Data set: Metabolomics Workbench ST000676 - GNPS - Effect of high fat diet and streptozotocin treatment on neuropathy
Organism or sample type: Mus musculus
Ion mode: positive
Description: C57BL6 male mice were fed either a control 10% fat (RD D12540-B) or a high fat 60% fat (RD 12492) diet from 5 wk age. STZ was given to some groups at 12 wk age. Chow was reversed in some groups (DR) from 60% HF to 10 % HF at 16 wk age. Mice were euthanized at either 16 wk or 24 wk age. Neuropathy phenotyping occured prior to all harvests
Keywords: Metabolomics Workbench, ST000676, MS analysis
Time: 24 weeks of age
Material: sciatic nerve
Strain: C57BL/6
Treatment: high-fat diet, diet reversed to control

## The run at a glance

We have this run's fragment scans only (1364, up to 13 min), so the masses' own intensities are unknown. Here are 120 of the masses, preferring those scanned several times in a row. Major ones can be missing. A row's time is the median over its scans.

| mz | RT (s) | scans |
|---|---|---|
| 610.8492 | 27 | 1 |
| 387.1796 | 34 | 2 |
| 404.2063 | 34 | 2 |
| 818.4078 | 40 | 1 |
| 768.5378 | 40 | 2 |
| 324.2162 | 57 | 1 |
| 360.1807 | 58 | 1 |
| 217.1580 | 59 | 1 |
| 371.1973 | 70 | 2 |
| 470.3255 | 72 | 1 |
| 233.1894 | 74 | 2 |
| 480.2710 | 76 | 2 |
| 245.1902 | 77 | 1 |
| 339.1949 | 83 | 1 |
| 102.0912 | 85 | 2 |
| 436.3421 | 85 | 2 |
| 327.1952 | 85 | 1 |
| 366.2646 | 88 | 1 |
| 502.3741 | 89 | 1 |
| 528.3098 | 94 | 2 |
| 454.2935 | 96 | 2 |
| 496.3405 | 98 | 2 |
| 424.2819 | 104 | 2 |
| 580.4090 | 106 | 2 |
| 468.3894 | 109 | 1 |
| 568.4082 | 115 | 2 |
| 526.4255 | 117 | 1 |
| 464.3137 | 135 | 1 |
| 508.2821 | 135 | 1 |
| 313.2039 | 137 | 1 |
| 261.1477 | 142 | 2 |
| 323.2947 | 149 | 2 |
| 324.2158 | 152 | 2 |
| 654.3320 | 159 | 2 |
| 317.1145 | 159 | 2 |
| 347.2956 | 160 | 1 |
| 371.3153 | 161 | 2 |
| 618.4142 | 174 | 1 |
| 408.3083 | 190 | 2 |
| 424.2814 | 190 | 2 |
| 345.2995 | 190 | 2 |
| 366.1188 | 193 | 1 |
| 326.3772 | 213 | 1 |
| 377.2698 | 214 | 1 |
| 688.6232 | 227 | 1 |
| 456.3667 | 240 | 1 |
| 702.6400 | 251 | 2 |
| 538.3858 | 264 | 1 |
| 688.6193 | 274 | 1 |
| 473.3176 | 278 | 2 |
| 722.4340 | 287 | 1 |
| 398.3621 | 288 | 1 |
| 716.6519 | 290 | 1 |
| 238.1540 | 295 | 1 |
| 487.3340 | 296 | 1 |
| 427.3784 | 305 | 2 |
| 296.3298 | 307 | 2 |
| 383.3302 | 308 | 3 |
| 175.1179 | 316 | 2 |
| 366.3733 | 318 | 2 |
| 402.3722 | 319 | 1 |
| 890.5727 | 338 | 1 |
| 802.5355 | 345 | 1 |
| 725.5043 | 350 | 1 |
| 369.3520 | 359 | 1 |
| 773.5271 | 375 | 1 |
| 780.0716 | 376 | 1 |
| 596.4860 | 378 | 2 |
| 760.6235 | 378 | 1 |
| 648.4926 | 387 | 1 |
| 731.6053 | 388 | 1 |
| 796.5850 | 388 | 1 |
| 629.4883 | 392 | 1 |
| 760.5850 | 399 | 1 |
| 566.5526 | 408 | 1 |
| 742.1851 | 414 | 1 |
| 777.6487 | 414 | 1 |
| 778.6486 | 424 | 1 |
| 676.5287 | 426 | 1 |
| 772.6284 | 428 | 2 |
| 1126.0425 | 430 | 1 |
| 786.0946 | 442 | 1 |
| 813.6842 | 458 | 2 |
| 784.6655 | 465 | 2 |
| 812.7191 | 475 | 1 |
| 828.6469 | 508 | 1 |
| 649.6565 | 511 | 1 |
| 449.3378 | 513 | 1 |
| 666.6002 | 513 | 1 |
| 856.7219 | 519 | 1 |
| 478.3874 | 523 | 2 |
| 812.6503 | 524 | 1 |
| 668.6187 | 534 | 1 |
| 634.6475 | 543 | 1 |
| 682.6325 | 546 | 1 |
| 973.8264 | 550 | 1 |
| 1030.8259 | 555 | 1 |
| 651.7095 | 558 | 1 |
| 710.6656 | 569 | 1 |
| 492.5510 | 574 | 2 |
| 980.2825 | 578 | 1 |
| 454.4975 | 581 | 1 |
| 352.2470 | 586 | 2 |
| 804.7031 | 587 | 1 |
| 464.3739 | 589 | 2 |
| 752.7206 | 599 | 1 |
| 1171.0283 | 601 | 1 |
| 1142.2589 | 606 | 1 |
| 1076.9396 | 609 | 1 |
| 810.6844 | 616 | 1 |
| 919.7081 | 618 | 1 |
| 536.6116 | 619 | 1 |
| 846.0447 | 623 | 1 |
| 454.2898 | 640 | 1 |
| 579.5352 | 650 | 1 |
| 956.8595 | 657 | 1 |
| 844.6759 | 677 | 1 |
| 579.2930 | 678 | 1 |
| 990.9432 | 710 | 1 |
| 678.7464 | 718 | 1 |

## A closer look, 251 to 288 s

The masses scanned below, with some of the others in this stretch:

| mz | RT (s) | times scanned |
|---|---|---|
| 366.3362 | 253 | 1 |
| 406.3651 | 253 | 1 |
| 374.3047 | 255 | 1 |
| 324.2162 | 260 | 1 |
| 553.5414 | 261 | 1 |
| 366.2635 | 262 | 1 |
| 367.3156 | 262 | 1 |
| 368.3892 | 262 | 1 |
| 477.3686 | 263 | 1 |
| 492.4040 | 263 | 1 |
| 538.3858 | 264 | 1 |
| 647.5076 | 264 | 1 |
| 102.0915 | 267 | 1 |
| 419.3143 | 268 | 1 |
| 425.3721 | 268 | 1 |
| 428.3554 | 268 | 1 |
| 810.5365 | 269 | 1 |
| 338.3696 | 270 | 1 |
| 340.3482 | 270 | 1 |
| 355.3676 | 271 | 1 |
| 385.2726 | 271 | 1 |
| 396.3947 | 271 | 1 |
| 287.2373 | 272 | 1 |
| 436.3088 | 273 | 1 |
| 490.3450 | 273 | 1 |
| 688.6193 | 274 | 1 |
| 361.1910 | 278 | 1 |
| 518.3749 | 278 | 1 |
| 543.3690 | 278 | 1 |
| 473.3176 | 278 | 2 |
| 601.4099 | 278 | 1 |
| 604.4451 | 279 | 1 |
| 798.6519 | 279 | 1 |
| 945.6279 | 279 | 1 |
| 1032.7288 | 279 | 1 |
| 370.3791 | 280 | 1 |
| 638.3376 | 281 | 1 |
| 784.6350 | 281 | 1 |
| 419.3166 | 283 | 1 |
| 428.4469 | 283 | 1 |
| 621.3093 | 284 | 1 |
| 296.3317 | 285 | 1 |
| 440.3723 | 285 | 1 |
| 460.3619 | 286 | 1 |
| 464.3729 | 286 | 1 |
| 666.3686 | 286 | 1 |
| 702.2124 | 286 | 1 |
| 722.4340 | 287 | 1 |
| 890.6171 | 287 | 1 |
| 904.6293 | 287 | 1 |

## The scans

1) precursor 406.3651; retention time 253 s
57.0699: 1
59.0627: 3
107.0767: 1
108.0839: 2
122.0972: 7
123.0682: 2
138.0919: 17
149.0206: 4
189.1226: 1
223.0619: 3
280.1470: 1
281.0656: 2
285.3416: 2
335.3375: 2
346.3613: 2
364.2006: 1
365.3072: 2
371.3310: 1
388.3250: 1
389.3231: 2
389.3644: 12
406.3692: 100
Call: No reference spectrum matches. No confident formula. Small ions: 138.0919 C8H12NO+, 57.0699 C4H9+.

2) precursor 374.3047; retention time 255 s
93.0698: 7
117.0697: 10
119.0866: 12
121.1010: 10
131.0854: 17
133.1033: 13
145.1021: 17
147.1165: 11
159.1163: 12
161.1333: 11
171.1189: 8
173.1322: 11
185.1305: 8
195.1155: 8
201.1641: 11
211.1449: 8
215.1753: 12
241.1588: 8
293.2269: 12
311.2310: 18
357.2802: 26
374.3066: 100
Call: Tentative composition C24H40NO2+.

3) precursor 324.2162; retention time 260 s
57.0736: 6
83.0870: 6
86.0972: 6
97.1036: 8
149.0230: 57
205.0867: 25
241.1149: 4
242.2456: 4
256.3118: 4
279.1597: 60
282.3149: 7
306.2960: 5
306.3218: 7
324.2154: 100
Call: Tentative composition C18H30NO4+. A better scan would help confirm this. (p = 0.89).
Assigned peaks:
- 324.2154 precursor
- 279.1597 C16H23O4+
- 149.0230 C8H5O3+
- 86.0972 C5H12N+

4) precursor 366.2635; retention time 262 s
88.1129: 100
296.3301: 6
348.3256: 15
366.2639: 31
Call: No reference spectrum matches. Tentative formulas, best first: C21H36NO4+, score 0.56. Small ions: 88.1129 C5H14N+.

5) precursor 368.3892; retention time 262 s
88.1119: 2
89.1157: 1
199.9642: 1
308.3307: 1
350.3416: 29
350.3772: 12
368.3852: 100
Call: Ion C24H50NO+, likely [M+H]+ of C24H49NO; structure open.

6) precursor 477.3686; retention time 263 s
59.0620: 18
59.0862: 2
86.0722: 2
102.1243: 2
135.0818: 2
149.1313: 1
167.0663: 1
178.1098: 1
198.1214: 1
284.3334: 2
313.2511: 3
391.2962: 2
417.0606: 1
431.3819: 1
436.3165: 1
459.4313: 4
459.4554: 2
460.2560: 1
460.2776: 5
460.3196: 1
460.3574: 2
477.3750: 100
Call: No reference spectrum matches. No confident formula. Small ions: 149.1313 C11H17+, 59.0862 C4H11+.

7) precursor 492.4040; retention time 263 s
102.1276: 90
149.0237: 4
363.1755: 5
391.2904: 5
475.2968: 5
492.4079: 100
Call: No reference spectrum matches. Tentative formulas, best first: C30H54NO4+, score 0.68. Top candidate: [M+H]+ of C30H53NO4. Assuming C30H54NO4+: assigned product ions: 149.0237 C8H5O3+, 102.1276 C6H16N+.

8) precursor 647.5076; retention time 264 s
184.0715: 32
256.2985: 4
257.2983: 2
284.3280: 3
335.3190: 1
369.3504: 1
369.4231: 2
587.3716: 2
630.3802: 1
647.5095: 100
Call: Tentative composition C35H72N2O6P+. A better scan would help confirm this.

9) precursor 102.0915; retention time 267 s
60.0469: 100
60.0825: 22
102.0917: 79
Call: Tentative composition C5H12NO+.

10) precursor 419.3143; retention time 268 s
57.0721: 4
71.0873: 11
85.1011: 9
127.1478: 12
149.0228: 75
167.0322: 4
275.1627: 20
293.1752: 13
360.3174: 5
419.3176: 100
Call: [M+H]+ of C26H42O4; probably Diisononyl phthalate, CC(C)CCCCCCOC(=O)c1ccccc1C(=O)OCCCCCCC(C)C or a near isomer. (p = 0.76). Class: Benzene and substituted derivatives.
Assigned peaks:
- 419.3176 precursor
- 293.1752 C17H25O4+
- 275.1627 C17H23O3+
- 149.0228 C8H5O3+
- 127.1478 C9H19+
- 85.1011 C6H13+

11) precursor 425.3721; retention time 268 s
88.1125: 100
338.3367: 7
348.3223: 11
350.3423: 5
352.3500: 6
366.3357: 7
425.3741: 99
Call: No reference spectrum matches. Tentative formulas, best first: C25H49N2O3+, score 0.28. Small ions: 88.1125 C5H14N+.

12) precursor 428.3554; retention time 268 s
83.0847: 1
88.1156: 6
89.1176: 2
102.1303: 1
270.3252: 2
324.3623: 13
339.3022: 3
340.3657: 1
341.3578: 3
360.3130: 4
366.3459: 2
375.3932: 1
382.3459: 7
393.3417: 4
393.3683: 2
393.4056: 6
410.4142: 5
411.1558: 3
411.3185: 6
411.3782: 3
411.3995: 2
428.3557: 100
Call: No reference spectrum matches. No confident formula. Small ions: 83.0847 C6H11+.

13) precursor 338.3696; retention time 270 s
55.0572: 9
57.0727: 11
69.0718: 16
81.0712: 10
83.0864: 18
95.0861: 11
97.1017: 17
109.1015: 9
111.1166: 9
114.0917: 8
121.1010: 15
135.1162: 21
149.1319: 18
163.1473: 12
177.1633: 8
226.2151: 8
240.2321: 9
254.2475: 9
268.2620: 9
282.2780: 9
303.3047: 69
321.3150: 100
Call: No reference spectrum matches. No confident formula. Small ions: 135.1162 C10H15+, 121.1010 C9H13+, 114.0917 C6H12NO+, 111.1166 C8H15+, 109.1015 C8H13+, 97.1017 C7H13+, 95.0861 C7H11+.

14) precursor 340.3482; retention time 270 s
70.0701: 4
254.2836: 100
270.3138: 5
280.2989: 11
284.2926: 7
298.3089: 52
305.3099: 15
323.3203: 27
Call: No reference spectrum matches. No confident formula. Precursor loses NH3 to 323.3203, H2O + NH3 to 305.3099.

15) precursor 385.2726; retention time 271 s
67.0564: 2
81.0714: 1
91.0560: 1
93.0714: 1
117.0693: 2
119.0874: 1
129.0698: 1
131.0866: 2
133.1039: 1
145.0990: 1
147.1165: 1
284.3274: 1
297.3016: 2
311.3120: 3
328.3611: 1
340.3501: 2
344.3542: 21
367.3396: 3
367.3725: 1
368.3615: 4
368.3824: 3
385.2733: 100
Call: Tentative composition C25H37O3+. A better scan would help confirm this.

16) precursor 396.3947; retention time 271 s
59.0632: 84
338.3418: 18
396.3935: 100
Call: Tentative composition C24H50N3O+. This ion alone may not settle the call.

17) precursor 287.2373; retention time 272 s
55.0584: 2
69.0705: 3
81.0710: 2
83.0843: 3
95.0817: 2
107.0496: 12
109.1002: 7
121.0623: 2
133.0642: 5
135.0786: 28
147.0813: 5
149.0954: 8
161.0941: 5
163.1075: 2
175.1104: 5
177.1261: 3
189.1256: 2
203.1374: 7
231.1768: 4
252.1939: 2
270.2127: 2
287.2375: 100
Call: Composition C20H31O+; not identified further. A better scan would help confirm this.

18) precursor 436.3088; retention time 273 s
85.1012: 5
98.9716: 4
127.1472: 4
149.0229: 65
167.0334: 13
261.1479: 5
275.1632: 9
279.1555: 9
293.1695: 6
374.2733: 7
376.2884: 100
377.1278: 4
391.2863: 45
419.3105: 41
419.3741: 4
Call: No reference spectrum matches. Tentative formulas, best first: C22H46NO5S+, score 0.39. Precursor loses CH3NO to 391.2863, C2H4O2 to 376.2884.

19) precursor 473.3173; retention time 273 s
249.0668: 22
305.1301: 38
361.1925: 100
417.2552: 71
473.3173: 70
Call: Tentative composition C29H46O3P+. (p = 0.72). Class: Benzene and substituted derivatives.
Assigned peaks:
- 473.3173 precursor
- 417.2552 C25H38O3P+
- 361.1925 C21H30O3P+
- 305.1301 C17H22O3P+
- 249.0668 C13H14O3P+

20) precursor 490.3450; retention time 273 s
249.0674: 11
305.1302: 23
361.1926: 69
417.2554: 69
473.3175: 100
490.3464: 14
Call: Tentative composition C29H49NO3P+. (p = 0.78). Class: Benzene and substituted derivatives.
Assigned peaks:
- 490.3464 precursor
- 473.3175 C29H46O3P+
- 417.2554 C25H38O3P+
- 361.1926 C21H30O3P+
- 305.1302 C17H22O3P+
- 249.0674 C13H14O3P+

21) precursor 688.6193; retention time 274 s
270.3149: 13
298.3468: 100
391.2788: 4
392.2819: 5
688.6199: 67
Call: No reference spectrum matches. Tentative formulas, best first: C44H82NO4+, score 0.24.

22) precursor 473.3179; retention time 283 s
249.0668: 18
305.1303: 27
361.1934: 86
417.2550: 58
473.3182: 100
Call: Tentative composition C29H46O3P+. (p = 0.72). Class: Benzene and substituted derivatives.
Assigned peaks:
- 473.3182 precursor
- 417.2550 C25H38O3P+
- 361.1934 C21H30O3P+
- 305.1303 C17H22O3P+
- 249.0668 C13H14O3P+

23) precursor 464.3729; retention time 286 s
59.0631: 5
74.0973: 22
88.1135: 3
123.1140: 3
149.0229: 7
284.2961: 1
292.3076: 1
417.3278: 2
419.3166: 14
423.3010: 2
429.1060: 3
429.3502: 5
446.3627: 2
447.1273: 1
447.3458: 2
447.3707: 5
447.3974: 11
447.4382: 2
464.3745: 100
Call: Tentative composition C28H50NO4+.

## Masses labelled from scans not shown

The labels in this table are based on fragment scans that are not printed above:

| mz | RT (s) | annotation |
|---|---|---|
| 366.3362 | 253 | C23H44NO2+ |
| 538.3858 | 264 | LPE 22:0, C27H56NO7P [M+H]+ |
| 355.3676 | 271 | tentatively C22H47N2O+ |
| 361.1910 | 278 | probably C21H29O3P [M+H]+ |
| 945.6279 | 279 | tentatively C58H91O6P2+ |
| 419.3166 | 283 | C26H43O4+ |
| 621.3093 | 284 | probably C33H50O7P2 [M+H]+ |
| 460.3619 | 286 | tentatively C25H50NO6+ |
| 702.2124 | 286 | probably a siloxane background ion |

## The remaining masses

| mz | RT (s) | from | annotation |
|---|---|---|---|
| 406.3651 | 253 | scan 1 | no label |
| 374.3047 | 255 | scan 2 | tentatively C24H40NO2+ |
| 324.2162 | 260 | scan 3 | tentatively C18H30NO4+ |
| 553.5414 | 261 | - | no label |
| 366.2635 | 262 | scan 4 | no label |
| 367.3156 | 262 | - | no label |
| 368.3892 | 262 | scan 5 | probably C24H49NO [M+H]+ |
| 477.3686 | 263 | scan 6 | no label |
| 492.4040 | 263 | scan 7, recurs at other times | no label (perhaps background, or a peak's tail) |
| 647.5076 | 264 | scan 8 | tentatively C35H72N2O6P+ |
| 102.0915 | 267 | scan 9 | tentatively C5H12NO+ |
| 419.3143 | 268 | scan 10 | likely Diisononyl phthalate or an isomer, C26H42O4 [M+H]+, usually a lab contaminant |
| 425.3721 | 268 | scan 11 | no label |
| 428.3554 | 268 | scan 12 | no label |
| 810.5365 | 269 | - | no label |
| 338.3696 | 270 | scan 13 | no label |
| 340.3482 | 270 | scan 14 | no label |
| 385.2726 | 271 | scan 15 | tentatively C25H37O3+ |
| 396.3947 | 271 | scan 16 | tentatively C24H50N3O+ |
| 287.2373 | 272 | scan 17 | probably C20H31O+ |
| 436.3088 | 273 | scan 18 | no label |
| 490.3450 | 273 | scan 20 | tentatively C29H49NO3P+ |
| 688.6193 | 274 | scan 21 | no label |
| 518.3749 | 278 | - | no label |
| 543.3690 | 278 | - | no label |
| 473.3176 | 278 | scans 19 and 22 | tentatively C29H46O3P+ |
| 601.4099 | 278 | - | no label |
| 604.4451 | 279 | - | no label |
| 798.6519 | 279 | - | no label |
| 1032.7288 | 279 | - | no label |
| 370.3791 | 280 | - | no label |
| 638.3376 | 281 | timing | probably [M+NH4]+ of the molecule that gives 621.3093 (C33H50O7P2) |
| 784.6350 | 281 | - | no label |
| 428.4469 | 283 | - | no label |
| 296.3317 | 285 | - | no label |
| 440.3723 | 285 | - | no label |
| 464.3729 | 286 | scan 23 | tentatively C28H50NO4+ |
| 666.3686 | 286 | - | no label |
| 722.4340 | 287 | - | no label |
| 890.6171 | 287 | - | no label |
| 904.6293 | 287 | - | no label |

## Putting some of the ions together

- At 284 s, 2 masses probably come from one molecule, C33H50O7P2: 621.3093 [M+H]+ and 638.3376 [M+NH4]+.